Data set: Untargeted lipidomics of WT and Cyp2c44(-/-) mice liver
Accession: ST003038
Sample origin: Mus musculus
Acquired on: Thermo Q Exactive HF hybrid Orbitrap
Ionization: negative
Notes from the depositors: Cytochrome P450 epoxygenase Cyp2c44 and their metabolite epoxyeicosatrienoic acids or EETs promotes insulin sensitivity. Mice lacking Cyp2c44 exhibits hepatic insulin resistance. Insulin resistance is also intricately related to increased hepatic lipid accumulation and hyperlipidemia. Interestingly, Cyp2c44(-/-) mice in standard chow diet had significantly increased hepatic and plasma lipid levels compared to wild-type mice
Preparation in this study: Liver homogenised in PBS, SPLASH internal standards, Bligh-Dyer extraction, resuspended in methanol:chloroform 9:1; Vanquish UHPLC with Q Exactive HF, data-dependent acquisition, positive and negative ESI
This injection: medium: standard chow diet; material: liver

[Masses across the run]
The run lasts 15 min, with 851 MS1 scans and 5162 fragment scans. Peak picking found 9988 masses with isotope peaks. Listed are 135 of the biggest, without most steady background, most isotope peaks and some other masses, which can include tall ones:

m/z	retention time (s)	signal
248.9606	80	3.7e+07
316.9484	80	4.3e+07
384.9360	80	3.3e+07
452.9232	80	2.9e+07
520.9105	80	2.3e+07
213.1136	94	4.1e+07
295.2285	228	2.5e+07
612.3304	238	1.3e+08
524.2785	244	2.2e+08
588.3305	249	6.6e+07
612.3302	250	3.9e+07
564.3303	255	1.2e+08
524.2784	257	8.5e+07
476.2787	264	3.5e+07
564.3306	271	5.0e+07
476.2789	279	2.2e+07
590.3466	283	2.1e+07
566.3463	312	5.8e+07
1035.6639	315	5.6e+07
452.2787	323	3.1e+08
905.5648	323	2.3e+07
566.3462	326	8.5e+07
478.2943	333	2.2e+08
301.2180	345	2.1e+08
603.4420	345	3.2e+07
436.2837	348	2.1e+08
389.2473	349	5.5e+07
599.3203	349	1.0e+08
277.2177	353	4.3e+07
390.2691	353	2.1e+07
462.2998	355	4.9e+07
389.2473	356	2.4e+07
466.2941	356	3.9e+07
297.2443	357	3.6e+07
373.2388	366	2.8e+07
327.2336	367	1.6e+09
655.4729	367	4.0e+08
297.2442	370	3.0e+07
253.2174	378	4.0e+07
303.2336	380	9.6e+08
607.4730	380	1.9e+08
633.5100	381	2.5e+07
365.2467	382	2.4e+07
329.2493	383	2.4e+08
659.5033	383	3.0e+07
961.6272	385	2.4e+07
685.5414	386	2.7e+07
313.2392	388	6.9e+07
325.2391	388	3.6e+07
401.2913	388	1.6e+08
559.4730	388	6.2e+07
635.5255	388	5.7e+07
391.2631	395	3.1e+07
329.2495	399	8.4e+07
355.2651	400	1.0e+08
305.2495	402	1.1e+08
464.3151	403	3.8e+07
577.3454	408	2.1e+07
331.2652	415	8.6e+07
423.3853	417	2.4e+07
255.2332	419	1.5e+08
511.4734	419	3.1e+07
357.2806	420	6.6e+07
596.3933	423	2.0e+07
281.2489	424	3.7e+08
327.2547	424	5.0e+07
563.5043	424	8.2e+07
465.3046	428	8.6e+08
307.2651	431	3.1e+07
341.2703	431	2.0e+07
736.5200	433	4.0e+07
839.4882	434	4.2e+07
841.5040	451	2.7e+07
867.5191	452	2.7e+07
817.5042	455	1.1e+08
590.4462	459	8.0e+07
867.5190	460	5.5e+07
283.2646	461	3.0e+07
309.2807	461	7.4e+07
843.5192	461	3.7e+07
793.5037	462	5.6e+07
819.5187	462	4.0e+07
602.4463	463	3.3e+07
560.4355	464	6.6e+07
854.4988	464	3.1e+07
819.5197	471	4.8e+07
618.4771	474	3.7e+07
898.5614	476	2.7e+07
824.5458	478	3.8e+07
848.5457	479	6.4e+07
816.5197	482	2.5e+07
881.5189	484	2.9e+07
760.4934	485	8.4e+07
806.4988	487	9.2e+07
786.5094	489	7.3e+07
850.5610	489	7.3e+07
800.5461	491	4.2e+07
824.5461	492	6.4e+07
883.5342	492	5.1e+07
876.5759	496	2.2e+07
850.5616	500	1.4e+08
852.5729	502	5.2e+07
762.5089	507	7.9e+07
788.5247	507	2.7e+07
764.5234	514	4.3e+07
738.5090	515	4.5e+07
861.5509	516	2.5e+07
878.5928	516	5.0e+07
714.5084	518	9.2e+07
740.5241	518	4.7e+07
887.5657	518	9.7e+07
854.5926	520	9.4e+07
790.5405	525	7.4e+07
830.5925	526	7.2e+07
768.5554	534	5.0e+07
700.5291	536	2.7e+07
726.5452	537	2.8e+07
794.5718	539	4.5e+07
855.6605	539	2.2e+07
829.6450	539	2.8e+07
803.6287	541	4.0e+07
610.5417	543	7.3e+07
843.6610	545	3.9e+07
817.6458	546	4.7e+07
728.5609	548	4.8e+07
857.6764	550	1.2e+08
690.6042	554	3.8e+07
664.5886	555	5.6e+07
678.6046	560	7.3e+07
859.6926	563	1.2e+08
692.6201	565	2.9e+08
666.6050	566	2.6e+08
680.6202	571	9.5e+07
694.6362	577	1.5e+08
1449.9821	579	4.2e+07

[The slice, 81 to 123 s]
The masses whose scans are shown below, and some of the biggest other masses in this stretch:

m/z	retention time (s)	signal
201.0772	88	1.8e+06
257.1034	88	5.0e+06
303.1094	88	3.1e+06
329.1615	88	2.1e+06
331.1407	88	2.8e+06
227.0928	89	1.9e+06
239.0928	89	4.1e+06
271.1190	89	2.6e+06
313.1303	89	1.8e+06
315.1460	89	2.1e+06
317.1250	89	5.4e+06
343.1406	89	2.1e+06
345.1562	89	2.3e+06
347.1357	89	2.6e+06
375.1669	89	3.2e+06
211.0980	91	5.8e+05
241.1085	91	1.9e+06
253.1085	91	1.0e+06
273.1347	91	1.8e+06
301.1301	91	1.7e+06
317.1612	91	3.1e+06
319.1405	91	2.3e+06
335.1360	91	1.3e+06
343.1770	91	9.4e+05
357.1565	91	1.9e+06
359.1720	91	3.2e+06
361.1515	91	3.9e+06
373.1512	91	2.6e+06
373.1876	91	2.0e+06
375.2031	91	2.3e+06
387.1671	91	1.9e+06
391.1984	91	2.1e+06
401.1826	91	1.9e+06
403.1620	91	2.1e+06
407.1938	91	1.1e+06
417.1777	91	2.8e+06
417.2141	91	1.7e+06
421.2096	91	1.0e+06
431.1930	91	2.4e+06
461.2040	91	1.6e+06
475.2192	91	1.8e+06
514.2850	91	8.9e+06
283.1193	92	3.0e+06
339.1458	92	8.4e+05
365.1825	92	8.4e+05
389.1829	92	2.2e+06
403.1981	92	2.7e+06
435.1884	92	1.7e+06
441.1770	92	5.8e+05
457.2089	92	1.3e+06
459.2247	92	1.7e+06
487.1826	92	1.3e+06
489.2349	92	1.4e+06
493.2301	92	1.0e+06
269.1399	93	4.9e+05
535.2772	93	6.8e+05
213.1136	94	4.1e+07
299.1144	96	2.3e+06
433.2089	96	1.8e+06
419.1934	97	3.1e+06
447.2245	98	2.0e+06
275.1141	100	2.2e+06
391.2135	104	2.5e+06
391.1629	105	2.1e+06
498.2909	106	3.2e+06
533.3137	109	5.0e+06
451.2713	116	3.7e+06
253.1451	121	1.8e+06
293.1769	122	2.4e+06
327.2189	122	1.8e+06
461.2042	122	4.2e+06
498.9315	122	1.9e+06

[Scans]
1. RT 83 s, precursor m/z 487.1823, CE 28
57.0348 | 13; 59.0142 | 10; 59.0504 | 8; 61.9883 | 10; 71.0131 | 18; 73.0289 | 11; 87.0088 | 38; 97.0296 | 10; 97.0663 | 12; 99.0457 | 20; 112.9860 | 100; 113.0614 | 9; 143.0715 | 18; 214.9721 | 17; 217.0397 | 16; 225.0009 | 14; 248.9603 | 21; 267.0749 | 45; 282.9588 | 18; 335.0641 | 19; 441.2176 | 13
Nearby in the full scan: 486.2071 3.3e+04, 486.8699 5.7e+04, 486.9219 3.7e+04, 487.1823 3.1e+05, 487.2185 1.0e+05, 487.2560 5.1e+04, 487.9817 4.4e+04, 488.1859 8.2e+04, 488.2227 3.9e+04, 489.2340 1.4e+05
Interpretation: Tentative composition C22H31O12-. Some main peaks are unassigned, so the spectrum may be mixed.

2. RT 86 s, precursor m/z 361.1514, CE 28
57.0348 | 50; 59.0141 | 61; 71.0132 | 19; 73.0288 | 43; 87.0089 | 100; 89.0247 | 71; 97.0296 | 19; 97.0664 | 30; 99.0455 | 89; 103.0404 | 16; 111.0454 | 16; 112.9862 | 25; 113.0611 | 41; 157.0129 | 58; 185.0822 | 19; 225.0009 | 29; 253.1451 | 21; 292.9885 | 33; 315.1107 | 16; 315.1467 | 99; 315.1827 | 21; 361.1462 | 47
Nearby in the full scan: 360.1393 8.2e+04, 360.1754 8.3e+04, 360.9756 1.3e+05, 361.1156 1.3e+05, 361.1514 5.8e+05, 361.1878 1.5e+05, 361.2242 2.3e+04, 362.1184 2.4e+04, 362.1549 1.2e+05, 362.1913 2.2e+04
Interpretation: Tentative composition C16H25O9-. Another ion of the same compound would help confirm this. Confidence 0.79.
Assigned peaks:
- 57.0348 = C3H5O-
- 59.0141 = C2H3O2-
- 71.0132 = C3H3O2-
- 73.0288 = C3H5O2-
- 87.0089 = C3H3O3-
- 89.0247 = C3H5O3-
- 97.0296 = C5H5O2-
- 97.0664 = C6H9O-
- 99.0455 = C5H7O2-
- 103.0404 = C4H7O3-
- 111.0454 = C6H7O2-
- 113.0611 = C6H9O2-
- 185.0822 = C9H13O4-
- 253.1451 = C14H21O4-
- 315.1467 = C15H23O7-

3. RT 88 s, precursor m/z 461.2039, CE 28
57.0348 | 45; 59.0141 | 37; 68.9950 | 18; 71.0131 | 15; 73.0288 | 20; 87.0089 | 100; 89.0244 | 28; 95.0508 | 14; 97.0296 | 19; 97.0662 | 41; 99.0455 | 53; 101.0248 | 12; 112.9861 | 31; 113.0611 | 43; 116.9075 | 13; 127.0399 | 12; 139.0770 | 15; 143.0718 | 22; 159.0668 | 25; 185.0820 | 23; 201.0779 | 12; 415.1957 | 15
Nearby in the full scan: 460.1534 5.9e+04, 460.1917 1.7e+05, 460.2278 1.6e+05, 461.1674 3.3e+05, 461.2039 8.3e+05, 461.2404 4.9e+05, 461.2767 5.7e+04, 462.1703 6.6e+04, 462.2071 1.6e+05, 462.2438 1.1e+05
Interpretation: Ion formula C21H33O11-; adduct and structure open. Confidence 0.92.
Assigned peaks:
- 57.0348 = C3H5O-
- 59.0141 = C2H3O2-
- 71.0131 = C3H3O2-
- 73.0288 = C3H5O2-
- 87.0089 = C3H3O3-
- 89.0244 = C3H5O3-
- 95.0508 = C6H7O-
- 97.0296 = C5H5O2-
- 97.0662 = C6H9O-
- 99.0455 = C5H7O2-
- 101.0248 = C4H5O3-
- 113.0611 = C6H9O2-
- 127.0399 = C6H7O3-
- 139.0770 = C8H11O2-
- 143.0718 = C7H11O3-
- 159.0668 = C7H11O4-
- 185.0820 = C9H13O4-
- 201.0779 = C9H13O5-

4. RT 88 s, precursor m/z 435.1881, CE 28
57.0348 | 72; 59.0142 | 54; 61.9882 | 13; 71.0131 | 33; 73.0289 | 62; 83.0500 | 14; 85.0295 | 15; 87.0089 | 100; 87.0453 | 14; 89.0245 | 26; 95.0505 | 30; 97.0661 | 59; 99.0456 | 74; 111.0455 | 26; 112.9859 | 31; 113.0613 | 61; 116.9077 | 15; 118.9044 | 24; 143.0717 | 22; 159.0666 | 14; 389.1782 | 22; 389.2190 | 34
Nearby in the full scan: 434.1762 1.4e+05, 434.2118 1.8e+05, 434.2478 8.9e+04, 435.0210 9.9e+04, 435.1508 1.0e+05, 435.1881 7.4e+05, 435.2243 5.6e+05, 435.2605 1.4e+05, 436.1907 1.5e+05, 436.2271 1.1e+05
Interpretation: Ion formula C19H31O11-; adduct and structure open. Confidence 0.93.
Assigned peaks:
- 57.0348 = C3H5O-
- 59.0142 = C2H3O2-
- 71.0131 = C3H3O2-
- 73.0289 = C3H5O2-
- 83.0500 = C5H7O-
- 85.0295 = C4H5O2-
- 87.0089 = C3H3O3-
- 87.0453 = C4H7O2-
- 89.0245 = C3H5O3-
- 95.0505 = C6H7O-
- 97.0661 = C6H9O-
- 99.0456 = C5H7O2-
- 111.0455 = C6H7O2-
- 113.0613 = C6H9O2-
- 143.0717 = C7H11O3-
- 159.0666 = C7H11O4-

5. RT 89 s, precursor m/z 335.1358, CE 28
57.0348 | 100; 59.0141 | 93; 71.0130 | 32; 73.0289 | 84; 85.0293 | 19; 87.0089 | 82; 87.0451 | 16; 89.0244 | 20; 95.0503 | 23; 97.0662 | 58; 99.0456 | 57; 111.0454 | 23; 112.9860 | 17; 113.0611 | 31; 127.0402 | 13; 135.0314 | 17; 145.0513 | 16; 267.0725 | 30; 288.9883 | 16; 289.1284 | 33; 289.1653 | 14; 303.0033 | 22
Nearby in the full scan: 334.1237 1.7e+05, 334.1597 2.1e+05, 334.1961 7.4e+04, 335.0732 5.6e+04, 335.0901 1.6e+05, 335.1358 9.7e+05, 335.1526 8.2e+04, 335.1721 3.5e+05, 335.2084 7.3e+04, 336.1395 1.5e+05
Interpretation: Ion formula C14H23O9-; adduct and structure open. Another ion of the same compound would help confirm this. Confidence 0.91.
Assigned peaks:
- 57.0348 = C3H5O-
- 59.0141 = C2H3O2-
- 71.0130 = C3H3O2-
- 73.0289 = C3H5O2-
- 85.0293 = C4H5O2-
- 87.0089 = C3H3O3-
- 87.0451 = C4H7O2-
- 89.0244 = C3H5O3-
- 95.0503 = C6H7O-
- 97.0662 = C6H9O-
- 99.0456 = C5H7O2-
- 111.0454 = C6H7O2-
- 113.0611 = C6H9O2-
- 127.0402 = C6H7O3-
- 145.0513 = C6H9O4-
- 267.0725 = C9H15O9-

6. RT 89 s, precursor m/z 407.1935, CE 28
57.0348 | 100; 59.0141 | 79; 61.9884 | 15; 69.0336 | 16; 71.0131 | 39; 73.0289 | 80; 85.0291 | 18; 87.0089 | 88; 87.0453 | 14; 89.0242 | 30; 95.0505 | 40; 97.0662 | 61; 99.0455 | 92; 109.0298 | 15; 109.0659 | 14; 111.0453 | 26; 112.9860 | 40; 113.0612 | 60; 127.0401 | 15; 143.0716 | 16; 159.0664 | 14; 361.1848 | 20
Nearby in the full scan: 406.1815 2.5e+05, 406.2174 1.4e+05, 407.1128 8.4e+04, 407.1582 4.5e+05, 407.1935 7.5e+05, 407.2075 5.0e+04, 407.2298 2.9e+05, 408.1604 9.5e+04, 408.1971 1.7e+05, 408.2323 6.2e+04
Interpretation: Tentative formulas, best first: C19H27N4O6-, score 0.63. Assuming C19H27N4O6-: fragment formulas: 159.0664 C7H11O4-, 143.0716 C7H11O3-, 127.0401 C6H7O3-, 113.0612 C6H9O2-, 111.0453 C6H7O2-, 109.0659 C7H9O-, 109.0298 C6H5O2-, 99.0455 C5H7O2-, 97.0662 C6H9O-, 95.0505 C6H7O-, 89.0242 C3H5O3-, 87.0453 C4H7O2-, 87.0089 C3H3O3-, 85.0291 C4H5O2-, 73.0289 C3H5O2-, 71.0131 C3H3O2-, 59.0141 C2H3O2-, 57.0348 C3H5O-. The spectrum may be mixed.

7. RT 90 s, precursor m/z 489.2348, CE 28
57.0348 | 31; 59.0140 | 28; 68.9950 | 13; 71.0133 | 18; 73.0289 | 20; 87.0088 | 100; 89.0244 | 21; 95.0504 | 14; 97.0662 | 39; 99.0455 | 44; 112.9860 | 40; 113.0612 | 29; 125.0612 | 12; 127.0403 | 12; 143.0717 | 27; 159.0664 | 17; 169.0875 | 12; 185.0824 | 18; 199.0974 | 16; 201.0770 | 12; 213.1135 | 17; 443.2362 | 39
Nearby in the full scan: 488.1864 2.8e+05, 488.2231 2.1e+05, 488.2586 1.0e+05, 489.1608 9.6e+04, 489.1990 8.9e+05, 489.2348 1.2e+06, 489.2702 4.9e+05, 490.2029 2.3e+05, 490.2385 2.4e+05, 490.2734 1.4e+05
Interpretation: Ion formula C23H37O11-; adduct and structure open. Confidence 0.98.
Assigned peaks:
- 57.0348 = C3H5O-
- 59.0140 = C2H3O2-
- 71.0133 = C3H3O2-
- 73.0289 = C3H5O2-
- 87.0088 = C3H3O3-
- 89.0244 = C3H5O3-
- 95.0504 = C6H7O-
- 97.0662 = C6H9O-
- 99.0455 = C5H7O2-
- 113.0612 = C6H9O2-
- 125.0612 = C7H9O2-
- 127.0403 = C6H7O3-
- 143.0717 = C7H11O3-
- 159.0664 = C7H11O4-
- 169.0875 = C9H13O3-
- 185.0824 = C9H13O4-
- 199.0974 = C10H15O4-
- 201.0770 = C9H13O5-
- 213.1135 = C11H17O4-

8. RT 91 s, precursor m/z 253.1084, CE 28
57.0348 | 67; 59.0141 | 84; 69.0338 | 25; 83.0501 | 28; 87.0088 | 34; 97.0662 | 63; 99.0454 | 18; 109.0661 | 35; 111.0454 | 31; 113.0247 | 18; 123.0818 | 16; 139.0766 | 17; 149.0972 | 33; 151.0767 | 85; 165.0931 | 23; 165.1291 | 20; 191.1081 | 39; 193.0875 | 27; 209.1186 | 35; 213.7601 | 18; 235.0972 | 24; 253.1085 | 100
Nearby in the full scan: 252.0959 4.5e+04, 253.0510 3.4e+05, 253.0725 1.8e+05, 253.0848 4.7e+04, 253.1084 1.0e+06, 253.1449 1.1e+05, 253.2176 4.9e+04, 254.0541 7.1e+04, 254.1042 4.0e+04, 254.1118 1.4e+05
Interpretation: Ion formula C13H17O5-; adduct and structure open. Confidence 1.00.
Assigned peaks:
- 57.0348 = C3H5O-
- 59.0141 = C2H3O2-
- 69.0338 = C4H5O-
- 83.0501 = C5H7O-
- 87.0088 = C3H3O3-
- 97.0662 = C6H9O-
- 99.0454 = C5H7O2-
- 109.0661 = C7H9O-
- 111.0454 = C6H7O2-
- 113.0247 = C5H5O3-
- 123.0818 = C8H11O-
- 139.0766 = C8H11O2-
- 149.0972 = C10H13O-
- 151.0767 = C9H11O2-
- 165.0931 = C10H13O2-
- 165.1291 = C11H17O-
- 191.1081 = C12H15O2-
- 193.0875 = C11H13O3-
- 209.1186 = C12H17O3-
- 235.0972 = C13H15O4-
- 253.1085 = precursor

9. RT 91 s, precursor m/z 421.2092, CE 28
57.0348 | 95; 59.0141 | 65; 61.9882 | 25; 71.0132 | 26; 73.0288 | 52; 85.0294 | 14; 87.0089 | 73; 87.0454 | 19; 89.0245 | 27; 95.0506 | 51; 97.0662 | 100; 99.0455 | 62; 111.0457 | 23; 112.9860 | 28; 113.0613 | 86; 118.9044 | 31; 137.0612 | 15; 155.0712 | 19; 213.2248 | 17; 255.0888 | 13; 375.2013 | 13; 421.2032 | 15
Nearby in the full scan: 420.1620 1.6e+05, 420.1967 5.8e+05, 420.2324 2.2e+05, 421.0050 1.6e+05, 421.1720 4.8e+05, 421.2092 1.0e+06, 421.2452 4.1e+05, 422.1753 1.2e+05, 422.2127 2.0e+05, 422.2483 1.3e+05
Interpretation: Tentative composition C19H33O10-. Another ion of the same compound would help confirm this. Confidence 0.68. The spectrum may be mixed.
Assigned peaks:
- 57.0348 = C3H5O-
- 59.0141 = C2H3O2-
- 71.0132 = C3H3O2-
- 73.0288 = C3H5O2-
- 85.0294 = C4H5O2-
- 87.0089 = C3H3O3-
- 87.0454 = C4H7O2-
- 89.0245 = C3H5O3-
- 95.0506 = C6H7O-
- 97.0662 = C6H9O-
- 99.0455 = C5H7O2-
- 111.0457 = C6H7O2-
- 113.0613 = C6H9O2-
- 137.0612 = C8H9O2-
- 155.0712 = C8H11O3-

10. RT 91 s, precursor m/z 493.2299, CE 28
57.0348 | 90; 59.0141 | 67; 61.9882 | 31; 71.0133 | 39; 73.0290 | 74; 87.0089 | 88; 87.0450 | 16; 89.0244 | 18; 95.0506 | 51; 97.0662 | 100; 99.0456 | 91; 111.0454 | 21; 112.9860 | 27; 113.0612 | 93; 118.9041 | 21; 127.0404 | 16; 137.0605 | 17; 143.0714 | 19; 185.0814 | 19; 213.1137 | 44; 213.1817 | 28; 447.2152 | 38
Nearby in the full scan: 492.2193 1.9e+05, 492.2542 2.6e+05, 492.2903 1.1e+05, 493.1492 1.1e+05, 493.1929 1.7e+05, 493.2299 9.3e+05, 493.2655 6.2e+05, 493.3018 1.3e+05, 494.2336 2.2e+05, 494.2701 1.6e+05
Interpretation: Ion formula C22H37O12-; adduct and structure open. Confidence 0.99.
Assigned peaks:
- 57.0348 = C3H5O-
- 59.0141 = C2H3O2-
- 71.0133 = C3H3O2-
- 73.0290 = C3H5O2-
- 87.0089 = C3H3O3-
- 87.0450 = C4H7O2-
- 89.0244 = C3H5O3-
- 95.0506 = C6H7O-
- 97.0662 = C6H9O-
- 99.0456 = C5H7O2-
- 111.0454 = C6H7O2-
- 113.0612 = C6H9O2-
- 127.0404 = C6H7O3-
- 137.0605 = C8H9O2-
- 143.0714 = C7H11O3-
- 185.0814 = C9H13O4-
- 213.1137 = C11H17O4-

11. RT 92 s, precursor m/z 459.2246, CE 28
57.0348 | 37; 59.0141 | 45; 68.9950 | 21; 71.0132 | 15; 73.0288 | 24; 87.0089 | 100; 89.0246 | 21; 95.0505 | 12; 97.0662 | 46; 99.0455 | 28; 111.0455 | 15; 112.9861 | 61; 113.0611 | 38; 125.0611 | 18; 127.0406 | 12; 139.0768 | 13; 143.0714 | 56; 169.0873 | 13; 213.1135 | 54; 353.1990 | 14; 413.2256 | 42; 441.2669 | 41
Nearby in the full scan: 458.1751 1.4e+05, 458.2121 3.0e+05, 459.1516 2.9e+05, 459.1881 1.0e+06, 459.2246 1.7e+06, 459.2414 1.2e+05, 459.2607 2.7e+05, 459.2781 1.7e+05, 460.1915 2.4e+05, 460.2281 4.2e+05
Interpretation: Ion formula C22H35O10-; adduct and structure open. Confidence 0.93.
Assigned peaks:
- 57.0348 = C3H5O-
- 59.0141 = C2H3O2-
- 71.0132 = C3H3O2-
- 73.0288 = C3H5O2-
- 87.0089 = C3H3O3-
- 89.0246 = C3H5O3-
- 95.0505 = C6H7O-
- 97.0662 = C6H9O-
- 99.0455 = C5H7O2-
- 111.0455 = C6H7O2-
- 113.0611 = C6H9O2-
- 125.0611 = C7H9O2-
- 127.0406 = C6H7O3-
- 139.0768 = C8H11O2-
- 143.0714 = C7H11O3-
- 169.0873 = C9H13O3-
- 213.1135 = C11H17O4-
- 353.1990 = C19H29O6-

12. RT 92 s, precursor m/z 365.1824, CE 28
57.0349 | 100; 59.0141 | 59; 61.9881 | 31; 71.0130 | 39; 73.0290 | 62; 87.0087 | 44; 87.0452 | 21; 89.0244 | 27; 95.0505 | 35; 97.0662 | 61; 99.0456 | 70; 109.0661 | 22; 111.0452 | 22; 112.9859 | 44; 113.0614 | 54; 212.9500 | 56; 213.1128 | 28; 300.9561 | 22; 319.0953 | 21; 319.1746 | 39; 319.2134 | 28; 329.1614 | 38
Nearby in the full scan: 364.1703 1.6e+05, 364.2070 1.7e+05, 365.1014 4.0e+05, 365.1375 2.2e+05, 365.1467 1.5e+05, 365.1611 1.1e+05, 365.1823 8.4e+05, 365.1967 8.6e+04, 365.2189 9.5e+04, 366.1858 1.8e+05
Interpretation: Ion formula C16H29O9-; adduct and structure open. Confidence 0.99.
Assigned peaks:
- 57.0349 = C3H5O-
- 59.0141 = C2H3O2-
- 71.0130 = C3H3O2-
- 73.0290 = C3H5O2-
- 87.0087 = C3H3O3-
- 87.0452 = C4H7O2-
- 89.0244 = C3H5O3-
- 95.0505 = C6H7O-
- 97.0662 = C6H9O-
- 99.0456 = C5H7O2-
- 109.0661 = C7H9O-
- 111.0452 = C6H7O2-
- 113.0614 = C6H9O2-
- 213.1128 = C11H17O4-
- 329.1614 = C16H25O7-

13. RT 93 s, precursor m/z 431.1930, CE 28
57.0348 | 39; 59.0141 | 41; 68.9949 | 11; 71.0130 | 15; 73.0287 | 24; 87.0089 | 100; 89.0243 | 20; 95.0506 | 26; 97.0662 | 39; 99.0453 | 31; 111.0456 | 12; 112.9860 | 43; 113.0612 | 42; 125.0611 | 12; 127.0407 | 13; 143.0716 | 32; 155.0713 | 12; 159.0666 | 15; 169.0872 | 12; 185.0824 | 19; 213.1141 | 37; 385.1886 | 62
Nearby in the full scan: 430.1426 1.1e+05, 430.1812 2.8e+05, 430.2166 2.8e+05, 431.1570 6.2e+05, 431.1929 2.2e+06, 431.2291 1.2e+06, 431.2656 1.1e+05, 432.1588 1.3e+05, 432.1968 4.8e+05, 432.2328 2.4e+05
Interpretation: Ion formula C20H31O10-; adduct and structure open. Confidence 0.97.
Assigned peaks:
- 57.0348 = C3H5O-
- 59.0141 = C2H3O2-
- 71.0130 = C3H3O2-
- 73.0287 = C3H5O2-
- 87.0089 = C3H3O3-
- 89.0243 = C3H5O3-
- 95.0506 = C6H7O-
- 97.0662 = C6H9O-
- 99.0453 = C5H7O2-
- 111.0456 = C6H7O2-
- 113.0612 = C6H9O2-
- 125.0611 = C7H9O2-
- 127.0407 = C6H7O3-
- 143.0716 = C7H11O3-
- 155.0713 = C8H11O3-
- 159.0666 = C7H11O4-
- 169.0872 = C9H13O3-
- 185.0824 = C9H13O4-
- 213.1141 = C11H17O4-
- 385.1886 = C19H29O8-

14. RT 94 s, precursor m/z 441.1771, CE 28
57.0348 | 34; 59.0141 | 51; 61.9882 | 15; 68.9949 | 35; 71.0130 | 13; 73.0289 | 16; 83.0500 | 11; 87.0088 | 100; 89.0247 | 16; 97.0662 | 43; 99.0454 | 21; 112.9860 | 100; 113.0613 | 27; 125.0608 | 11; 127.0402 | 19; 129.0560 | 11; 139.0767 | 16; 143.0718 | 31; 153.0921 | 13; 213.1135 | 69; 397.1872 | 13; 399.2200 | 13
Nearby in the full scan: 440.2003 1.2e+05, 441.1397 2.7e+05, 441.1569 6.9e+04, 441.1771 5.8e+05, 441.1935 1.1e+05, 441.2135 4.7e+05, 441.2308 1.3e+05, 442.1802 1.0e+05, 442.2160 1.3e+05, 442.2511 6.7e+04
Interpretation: Tentative composition C19H30NaO10-. Another ion of the same compound would help confirm this. Confidence 0.64. The spectrum may be mixed.
Assigned peaks:
- 57.0348 = C3H5O-
- 59.0141 = C2H3O2-
- 68.9949 = CH2NaO2-
- 71.0130 = C3H3O2-
- 73.0289 = C3H5O2-
- 83.0500 = C5H7O-
- 87.0088 = C3H3O3-
- 89.0247 = C3H5O3-
- 97.0662 = C6H9O-
- 99.0454 = C5H7O2-
- 112.9860 = C2H2NaO4-
- 113.0613 = C6H9O2-
- 125.0608 = C7H9O2-
- 127.0402 = C6H7O3-
- 129.0560 = C6H9O3-
- 139.0767 = C8H11O2-
- 143.0718 = C7H11O3-
- 153.0921 = C9H13O2-
- 213.1135 = C11H17O4-

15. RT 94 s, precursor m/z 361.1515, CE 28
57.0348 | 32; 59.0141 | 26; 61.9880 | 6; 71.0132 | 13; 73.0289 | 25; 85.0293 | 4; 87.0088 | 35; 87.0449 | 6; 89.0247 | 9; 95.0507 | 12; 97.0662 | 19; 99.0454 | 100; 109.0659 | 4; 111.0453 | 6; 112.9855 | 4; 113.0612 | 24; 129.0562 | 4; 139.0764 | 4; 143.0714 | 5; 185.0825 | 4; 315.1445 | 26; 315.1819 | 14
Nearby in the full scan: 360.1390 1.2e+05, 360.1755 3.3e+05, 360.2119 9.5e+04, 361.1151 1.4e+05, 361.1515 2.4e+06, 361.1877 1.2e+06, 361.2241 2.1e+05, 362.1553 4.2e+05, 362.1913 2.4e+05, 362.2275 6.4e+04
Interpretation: Tentative composition C16H25O9-. Confidence 0.58.
Assigned peaks:
- 57.0348 = C3H5O-
- 59.0141 = C2H3O2-
- 71.0132 = C3H3O2-
- 73.0289 = C3H5O2-
- 85.0293 = C4H5O2-
- 87.0088 = C3H3O3-
- 87.0449 = C4H7O2-
- 89.0247 = C3H5O3-
- 95.0507 = C6H7O-
- 97.0662 = C6H9O-
- 99.0454 = C5H7O2-
- 109.0659 = C7H9O-
- 111.0453 = C6H7O2-
- 113.0612 = C6H9O2-
- 129.0562 = C6H9O3-
- 139.0764 = C8H11O2-
- 143.0714 = C7H11O3-
- 185.0825 = C9H13O4-
- 315.1445 = C15H23O7-

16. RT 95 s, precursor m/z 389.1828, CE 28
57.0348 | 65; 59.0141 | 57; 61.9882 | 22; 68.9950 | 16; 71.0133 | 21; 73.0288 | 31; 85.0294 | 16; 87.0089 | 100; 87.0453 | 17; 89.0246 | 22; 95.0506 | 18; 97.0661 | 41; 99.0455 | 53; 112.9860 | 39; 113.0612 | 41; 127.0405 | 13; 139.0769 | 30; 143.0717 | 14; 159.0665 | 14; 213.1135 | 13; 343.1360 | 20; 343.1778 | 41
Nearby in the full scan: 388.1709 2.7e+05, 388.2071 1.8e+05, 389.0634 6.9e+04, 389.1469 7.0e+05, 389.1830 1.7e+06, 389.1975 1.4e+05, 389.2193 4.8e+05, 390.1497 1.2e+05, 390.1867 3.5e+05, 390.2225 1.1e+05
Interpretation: Ion formula C18H29O9-; adduct and structure open. Confidence 1.00.
Assigned peaks:
- 57.0348 = C3H5O-
- 59.0141 = C2H3O2-
- 71.0133 = C3H3O2-
- 73.0288 = C3H5O2-
- 85.0294 = C4H5O2-
- 87.0089 = C3H3O3-
- 87.0453 = C4H7O2-
- 89.0246 = C3H5O3-
- 95.0506 = C6H7O-
- 97.0661 = C6H9O-
- 99.0455 = C5H7O2-
- 113.0612 = C6H9O2-
- 127.0405 = C6H7O3-
- 139.0769 = C8H11O2-
- 143.0717 = C7H11O3-
- 159.0665 = C7H11O4-
- 213.1135 = C11H17O4-
- 343.1778 = C17H27O7-

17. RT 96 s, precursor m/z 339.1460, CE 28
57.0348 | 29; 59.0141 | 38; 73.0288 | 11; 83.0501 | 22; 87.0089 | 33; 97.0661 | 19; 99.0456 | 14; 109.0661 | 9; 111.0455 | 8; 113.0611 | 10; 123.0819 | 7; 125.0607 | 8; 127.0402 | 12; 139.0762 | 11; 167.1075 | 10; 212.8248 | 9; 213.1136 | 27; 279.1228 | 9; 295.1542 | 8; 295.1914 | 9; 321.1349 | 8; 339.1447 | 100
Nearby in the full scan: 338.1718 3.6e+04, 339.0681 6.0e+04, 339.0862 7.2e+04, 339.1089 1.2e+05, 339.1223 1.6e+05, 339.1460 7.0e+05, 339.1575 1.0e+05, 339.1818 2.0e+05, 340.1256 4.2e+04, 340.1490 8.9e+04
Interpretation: Ion formula C17H23O7-; adduct and structure open. Confidence 0.98.
Assigned peaks:
- 57.0348 = C3H5O-
- 59.0141 = C2H3O2-
- 73.0288 = C3H5O2-
- 83.0501 = C5H7O-
- 87.0089 = C3H3O3-
- 97.0661 = C6H9O-
- 99.0456 = C5H7O2-
- 109.0661 = C7H9O-
- 111.0455 = C6H7O2-
- 113.0611 = C6H9O2-
- 123.0819 = C8H11O-
- 125.0607 = C7H9O2-
- 127.0402 = C6H7O3-
- 139.0762 = C8H11O2-
- 167.1075 = C10H15O2-
- 213.1136 = C11H17O4-
- 295.1542 = C16H23O5-
- 321.1349 = C17H21O6-
- 339.1447 = precursor

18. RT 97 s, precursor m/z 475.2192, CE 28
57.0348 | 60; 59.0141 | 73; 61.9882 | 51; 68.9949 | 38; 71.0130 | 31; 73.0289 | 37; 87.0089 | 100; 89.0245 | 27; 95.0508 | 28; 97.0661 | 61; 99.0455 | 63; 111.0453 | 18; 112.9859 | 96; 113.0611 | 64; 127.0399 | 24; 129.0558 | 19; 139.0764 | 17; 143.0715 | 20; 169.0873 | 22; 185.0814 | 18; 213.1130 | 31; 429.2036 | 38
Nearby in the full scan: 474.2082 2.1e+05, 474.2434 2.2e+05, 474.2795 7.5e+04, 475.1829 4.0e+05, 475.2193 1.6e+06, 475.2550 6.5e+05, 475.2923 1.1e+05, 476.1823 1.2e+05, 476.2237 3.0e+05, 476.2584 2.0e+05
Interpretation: Ion formula C22H35O11-; adduct and structure open. Confidence 0.91.
Assigned peaks:
- 57.0348 = C3H5O-
- 59.0141 = C2H3O2-
- 71.0130 = C3H3O2-
- 73.0289 = C3H5O2-
- 87.0089 = C3H3O3-
- 89.0245 = C3H5O3-
- 95.0508 = C6H7O-
- 97.0661 = C6H9O-
- 99.0455 = C5H7O2-
- 111.0453 = C6H7O2-
- 113.0611 = C6H9O2-
- 127.0399 = C6H7O3-
- 129.0558 = C6H9O3-
- 139.0764 = C8H11O2-
- 143.0715 = C7H11O3-
- 169.0873 = C9H13O3-
- 185.0814 = C9H13O4-
- 213.1130 = C11H17O4-

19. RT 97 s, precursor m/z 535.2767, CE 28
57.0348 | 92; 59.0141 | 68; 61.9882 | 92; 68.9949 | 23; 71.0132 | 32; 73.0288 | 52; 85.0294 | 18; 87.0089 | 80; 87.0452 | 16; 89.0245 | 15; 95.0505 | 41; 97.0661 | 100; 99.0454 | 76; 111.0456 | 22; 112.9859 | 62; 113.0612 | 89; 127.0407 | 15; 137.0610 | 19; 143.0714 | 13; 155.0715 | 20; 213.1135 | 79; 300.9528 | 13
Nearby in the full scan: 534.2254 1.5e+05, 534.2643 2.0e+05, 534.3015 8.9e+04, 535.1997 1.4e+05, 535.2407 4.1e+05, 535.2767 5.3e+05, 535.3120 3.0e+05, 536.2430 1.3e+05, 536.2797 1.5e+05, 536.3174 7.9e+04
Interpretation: Ion formula C25H43O12-; adduct and structure open. Confidence 0.98.
Assigned peaks:
- 57.0348 = C3H5O-
- 59.0141 = C2H3O2-
- 71.0132 = C3H3O2-
- 73.0288 = C3H5O2-
- 85.0294 = C4H5O2-
- 87.0089 = C3H3O3-
- 87.0452 = C4H7O2-
- 89.0245 = C3H5O3-
- 95.0505 = C6H7O-
- 97.0661 = C6H9O-
- 99.0454 = C5H7O2-
- 111.0456 = C6H7O2-
- 113.0612 = C6H9O2-
- 127.0407 = C6H7O3-
- 137.0610 = C8H9O2-
- 143.0714 = C7H11O3-
- 155.0715 = C8H11O3-
- 213.1135 = C11H17O4-

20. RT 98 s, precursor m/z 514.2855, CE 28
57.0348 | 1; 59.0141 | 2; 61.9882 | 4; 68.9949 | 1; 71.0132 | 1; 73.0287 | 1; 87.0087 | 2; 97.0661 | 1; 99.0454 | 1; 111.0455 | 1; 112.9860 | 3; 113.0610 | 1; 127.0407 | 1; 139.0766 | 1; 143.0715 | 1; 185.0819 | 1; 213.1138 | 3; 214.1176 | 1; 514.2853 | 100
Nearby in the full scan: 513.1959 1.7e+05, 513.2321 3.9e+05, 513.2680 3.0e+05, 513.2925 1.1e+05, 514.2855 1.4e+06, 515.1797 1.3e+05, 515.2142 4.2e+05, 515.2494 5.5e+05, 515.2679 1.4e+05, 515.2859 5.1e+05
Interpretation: Fragments with one fitting formula: 143.0715 C7H11O3-, 127.0407 C6H7O3-, 113.0610 C6H9O2-, 111.0455 C6H7O2-, 99.0454 C5H7O2-, 97.0661 C6H9O-, 87.0087 C3H3O3-, 59.0141 C2H3O2-, 57.0348 C3H5O-.

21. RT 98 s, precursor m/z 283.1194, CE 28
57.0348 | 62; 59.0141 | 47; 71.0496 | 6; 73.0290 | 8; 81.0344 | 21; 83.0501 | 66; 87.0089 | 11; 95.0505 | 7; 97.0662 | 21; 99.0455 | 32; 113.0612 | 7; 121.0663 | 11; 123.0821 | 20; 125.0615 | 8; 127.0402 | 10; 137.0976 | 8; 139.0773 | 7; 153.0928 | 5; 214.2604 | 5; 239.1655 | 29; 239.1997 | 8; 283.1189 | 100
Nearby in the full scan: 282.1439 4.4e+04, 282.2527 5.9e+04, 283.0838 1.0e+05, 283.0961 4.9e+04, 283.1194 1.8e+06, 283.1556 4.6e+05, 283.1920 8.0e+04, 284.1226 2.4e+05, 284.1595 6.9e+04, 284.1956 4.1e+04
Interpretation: Likely formula C14H20O6 ([M-H]-, ion C14H19O6-). Confidence 0.87.
Assigned peaks:
- 57.0348 = C3H5O-
- 59.0141 = C2H3O2-
- 71.0496 = C4H7O-
- 73.0290 = C3H5O2-
- 81.0344 = C5H5O-
- 83.0501 = C5H7O-
- 87.0089 = C3H3O3-
- 95.0505 = C6H7O-
- 97.0662 = C6H9O-
- 99.0455 = C5H7O2-
- 113.0612 = C6H9O2-
- 121.0663 = C8H9O-
- 123.0821 = C8H11O-
- 125.0615 = C7H9O2-
- 127.0402 = C6H7O3-
- 137.0976 = C9H13O-
- 139.0773 = C8H11O2-
- 153.0928 = C9H13O2-
- 283.1189 = precursor

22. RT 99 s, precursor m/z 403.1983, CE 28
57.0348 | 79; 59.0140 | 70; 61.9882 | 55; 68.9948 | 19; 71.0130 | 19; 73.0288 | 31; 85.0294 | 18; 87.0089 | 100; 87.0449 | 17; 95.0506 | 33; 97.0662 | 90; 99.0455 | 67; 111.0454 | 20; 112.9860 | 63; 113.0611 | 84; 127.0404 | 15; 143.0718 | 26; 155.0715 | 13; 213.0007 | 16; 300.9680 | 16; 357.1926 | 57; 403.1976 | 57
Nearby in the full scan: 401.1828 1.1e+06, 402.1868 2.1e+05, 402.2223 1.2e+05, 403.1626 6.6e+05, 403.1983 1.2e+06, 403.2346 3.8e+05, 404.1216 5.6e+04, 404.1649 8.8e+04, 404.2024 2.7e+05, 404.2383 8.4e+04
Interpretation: Tentative composition C19H31O9-. Confidence 0.81.
Assigned peaks:
- 57.0348 = C3H5O-
- 59.0140 = C2H3O2-
- 71.0130 = C3H3O2-
- 73.0288 = C3H5O2-
- 85.0294 = C4H5O2-
- 87.0089 = C3H3O3-
- 87.0449 = C4H7O2-
- 95.0506 = C6H7O-
- 97.0662 = C6H9O-
- 99.0455 = C5H7O2-
- 111.0454 = C6H7O2-
- 113.0611 = C6H9O2-
- 127.0404 = C6H7O3-
- 143.0718 = C7H11O3-
- 155.0715 = C8H11O3-
- 357.1926 = C18H29O7-
- 403.1976 = precursor

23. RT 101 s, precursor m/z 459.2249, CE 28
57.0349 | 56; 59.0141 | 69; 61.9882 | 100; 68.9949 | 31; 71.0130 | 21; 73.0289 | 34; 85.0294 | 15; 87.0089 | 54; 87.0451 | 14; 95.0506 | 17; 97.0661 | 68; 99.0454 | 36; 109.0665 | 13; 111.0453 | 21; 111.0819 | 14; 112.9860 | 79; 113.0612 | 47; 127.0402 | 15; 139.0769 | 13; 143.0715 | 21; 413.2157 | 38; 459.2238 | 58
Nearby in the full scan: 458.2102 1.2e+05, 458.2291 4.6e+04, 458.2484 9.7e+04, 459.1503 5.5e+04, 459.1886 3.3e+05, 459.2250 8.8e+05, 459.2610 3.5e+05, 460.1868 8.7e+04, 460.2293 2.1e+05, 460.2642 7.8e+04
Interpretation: Ion formula C22H35O10-; adduct and structure open. A better scan would help confirm this. Confidence 0.91.
Assigned peaks:
- 57.0349 = C3H5O-
- 59.0141 = C2H3O2-
- 71.0130 = C3H3O2-
- 73.0289 = C3H5O2-
- 85.0294 = C4H5O2-
- 87.0089 = C3H3O3-
- 87.0451 = C4H7O2-
- 95.0506 = C6H7O-
- 97.0661 = C6H9O-
- 99.0454 = C5H7O2-
- 109.0665 = C7H9O-
- 111.0453 = C6H7O2-
- 111.0819 = C7H11O-
- 113.0612 = C6H9O2-
- 127.0402 = C6H7O3-
- 139.0769 = C8H11O2-
- 143.0715 = C7H11O3-
- 459.2238 = precursor

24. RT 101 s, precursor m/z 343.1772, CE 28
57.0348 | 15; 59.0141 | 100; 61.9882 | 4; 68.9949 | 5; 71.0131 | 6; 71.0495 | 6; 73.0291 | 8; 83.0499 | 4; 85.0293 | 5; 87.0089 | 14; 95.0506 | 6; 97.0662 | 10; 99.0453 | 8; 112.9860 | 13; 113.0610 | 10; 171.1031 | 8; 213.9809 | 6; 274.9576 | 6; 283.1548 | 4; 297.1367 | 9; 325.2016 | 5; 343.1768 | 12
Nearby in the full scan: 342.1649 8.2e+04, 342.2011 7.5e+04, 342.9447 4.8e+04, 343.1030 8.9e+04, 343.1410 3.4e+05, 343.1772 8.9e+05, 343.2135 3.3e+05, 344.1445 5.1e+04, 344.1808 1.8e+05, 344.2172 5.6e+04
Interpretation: Elutes with scan 22, and the two masses fit one molecule, C17H28O7, as [M+CH3COO]- there and [M-H]- here. So this ion is probably C17H27O7-.
Assigned peaks:
- 57.0348 = C3H5O-
- 59.0141 = C2H3O2-
- 71.0131 = C3H3O2-
- 71.0495 = C4H7O-
- 73.0291 = C3H5O2-
- 83.0499 = C5H7O-
- 85.0293 = C4H5O2-
- 87.0089 = C3H3O3-
- 95.0506 = C6H7O-
- 97.0662 = C6H9O-
- 99.0453 = C5H7O2-
- 113.0610 = C6H9O2-
- 171.1031 = C9H15O3-
- 283.1548 = C15H23O5-
- 343.1768 = precursor

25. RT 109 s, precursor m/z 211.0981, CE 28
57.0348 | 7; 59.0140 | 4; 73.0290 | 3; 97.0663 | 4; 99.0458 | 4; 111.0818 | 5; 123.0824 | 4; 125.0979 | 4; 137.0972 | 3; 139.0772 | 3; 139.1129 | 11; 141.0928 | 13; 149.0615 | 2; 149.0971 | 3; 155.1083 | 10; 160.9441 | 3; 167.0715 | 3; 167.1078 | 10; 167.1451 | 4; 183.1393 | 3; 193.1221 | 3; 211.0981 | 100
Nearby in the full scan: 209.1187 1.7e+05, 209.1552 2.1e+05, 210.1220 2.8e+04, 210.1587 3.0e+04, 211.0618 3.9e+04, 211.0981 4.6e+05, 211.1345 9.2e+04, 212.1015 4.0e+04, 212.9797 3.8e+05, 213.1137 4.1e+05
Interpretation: Likely formula C11H16O4 ([M-H]-, ion C11H15O4-). Confidence 0.93.
Assigned peaks:
- 57.0348 = C3H5O-
- 59.0140 = C2H3O2-
- 73.0290 = C3H5O2-
- 97.0663 = C6H9O-
- 99.0458 = C5H7O2-
- 111.0818 = C7H11O-
- 123.0824 = C8H11O-
- 125.0979 = C8H13O-
- 137.0972 = C9H13O-
- 139.0772 = C8H11O2-
- 139.1129 = C9H15O-
- 141.0928 = C8H13O2-
- 149.0615 = C9H9O2-
- 149.0971 = C10H13O-
- 155.1083 = C9H15O2-
- 167.0715 = C9H11O3-
- 167.1078 = C10H15O2-
- 211.0981 = precursor

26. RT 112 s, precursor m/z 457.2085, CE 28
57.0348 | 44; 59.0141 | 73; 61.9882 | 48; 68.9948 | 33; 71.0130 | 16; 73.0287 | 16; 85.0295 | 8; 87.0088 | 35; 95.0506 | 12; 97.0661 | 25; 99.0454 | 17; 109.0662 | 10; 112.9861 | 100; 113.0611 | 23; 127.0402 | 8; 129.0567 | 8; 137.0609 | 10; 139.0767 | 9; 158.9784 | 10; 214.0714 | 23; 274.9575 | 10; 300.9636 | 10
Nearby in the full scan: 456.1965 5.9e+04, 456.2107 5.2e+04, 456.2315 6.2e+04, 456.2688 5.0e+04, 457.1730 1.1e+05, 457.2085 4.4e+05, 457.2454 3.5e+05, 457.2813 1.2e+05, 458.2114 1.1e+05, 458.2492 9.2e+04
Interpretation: This mass peaks at the same time as that of scan 9, and together they fit one molecule, C18H32O8, as [M+HCOO]- there and [M-H+CH3COONa]- here. From this scan alone: Tentative composition C22H33O10-. Confidence 0.82. The spectrum may be mixed.
Assigned peaks:
- 57.0348 = C3H5O-
- 59.0141 = C2H3O2-
- 71.0130 = C3H3O2-
- 73.0287 = C3H5O2-
- 85.0295 = C4H5O2-
- 87.0088 = C3H3O3-
- 95.0506 = C6H7O-
- 97.0661 = C6H9O-
- 99.0454 = C5H7O2-
- 109.0662 = C7H9O-
- 113.0611 = C6H9O2-
- 127.0402 = C6H7O3-
- 129.0567 = C6H9O3-
- 137.0609 = C8H9O2-
- 139.0767 = C8H11O2-

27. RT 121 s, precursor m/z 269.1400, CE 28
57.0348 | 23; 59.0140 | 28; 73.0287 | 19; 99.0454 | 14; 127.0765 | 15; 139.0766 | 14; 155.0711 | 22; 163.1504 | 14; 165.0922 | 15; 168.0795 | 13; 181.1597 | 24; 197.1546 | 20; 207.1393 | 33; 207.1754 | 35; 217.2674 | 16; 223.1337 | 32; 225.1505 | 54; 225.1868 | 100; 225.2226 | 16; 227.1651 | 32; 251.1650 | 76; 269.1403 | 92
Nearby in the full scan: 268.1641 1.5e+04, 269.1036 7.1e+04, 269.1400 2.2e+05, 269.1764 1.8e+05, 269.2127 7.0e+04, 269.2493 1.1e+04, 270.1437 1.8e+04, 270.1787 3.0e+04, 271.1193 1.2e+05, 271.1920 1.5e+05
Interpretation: Tentative composition C14H21O5-. A better scan would help confirm this. Confidence 0.82. The spectrum may be mixed.
Assigned peaks:
- 57.0348 = C3H5O-
- 59.0140 = C2H3O2-
- 73.0287 = C3H5O2-
- 99.0454 = C5H7O2-
- 127.0765 = C7H11O2-
- 139.0766 = C8H11O2-
- 155.0711 = C8H11O3-
- 163.1504 = C12H19-
- 165.0922 = C10H13O2-
- 168.0795 = C9H12O3-•
- 181.1597 = C12H21O-
- 197.1546 = C12H21O2-
- 207.1393 = C13H19O2-
- 223.1337 = C13H19O3-
- 225.1505 = C13H21O3-
- 269.1403 = precursor

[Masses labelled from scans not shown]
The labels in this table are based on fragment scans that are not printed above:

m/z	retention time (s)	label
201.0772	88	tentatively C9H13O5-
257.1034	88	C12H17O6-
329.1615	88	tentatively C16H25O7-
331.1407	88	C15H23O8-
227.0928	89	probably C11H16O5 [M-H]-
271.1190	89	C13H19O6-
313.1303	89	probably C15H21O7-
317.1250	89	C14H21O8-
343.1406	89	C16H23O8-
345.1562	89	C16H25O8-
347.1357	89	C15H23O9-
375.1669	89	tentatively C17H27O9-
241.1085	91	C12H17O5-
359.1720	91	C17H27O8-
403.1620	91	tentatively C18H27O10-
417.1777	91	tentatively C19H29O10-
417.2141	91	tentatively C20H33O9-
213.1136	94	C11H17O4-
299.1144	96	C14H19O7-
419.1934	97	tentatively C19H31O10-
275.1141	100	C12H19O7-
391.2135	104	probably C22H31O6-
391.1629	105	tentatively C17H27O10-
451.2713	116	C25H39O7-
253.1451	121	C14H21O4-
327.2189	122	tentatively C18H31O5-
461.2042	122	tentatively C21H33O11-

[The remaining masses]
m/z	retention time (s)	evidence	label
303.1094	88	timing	probably [M+HCOO]- of the molecule that gives 257.1034 (C12H18O6)
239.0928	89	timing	probably [M-H-H2O]- of the molecule that gives 257.1034 (C12H18O6)
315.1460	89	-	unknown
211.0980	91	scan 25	probably C11H16O4 [M-H]-
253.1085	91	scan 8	C13H17O5-
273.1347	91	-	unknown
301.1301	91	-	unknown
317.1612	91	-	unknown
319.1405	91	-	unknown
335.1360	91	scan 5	probably C14H23O9-
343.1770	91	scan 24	probably C17H27O7-
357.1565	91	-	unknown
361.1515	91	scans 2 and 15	tentatively C16H25O9-
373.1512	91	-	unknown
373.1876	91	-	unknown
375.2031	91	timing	probably [M-H]- of the molecule that gives 421.2096 (tentatively C18H32O8)
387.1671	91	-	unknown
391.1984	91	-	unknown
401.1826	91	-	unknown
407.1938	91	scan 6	unknown
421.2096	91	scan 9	tentatively C19H33O10- (the spectrum may be mixed), which with 375.2031 fits [M+HCOO]- of C18H32O8
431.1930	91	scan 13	C20H31O10-
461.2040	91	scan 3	C21H33O11-
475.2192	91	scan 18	C22H35O11-
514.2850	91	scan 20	unknown
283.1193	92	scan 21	probably C14H20O6 [M-H]-
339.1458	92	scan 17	C17H23O7-
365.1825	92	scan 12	C16H29O9-
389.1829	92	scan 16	C18H29O9-
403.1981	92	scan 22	tentatively C19H31O9-
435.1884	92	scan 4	C19H31O11-
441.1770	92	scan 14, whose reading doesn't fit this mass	unknown
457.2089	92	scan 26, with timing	tentatively C22H33O10- (the spectrum may be mixed), though it may just be [M-H+CH3COONa]- of the molecule that gives 421.2096 (tentatively C18H32O8)
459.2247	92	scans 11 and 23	C22H35O10-
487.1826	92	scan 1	tentatively C22H31O12- (the spectrum may be mixed)
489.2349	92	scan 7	C23H37O11-
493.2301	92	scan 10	C22H37O12-
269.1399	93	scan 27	tentatively C14H21O5- (the spectrum may be mixed)
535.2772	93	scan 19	C25H43O12-
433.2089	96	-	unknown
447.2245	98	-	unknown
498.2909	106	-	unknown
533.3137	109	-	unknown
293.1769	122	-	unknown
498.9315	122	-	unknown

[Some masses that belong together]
- At 88 s, 3 masses probably come from one molecule, C12H18O6: 257.1034 [M-H]-, 303.1094 [M+HCOO]- and 239.0928 [M-H-H2O]-.
- At 91 s, 2 masses probably come from one molecule, C18H32O8: 421.2096 [M+HCOO]- and 375.2031 [M-H]-.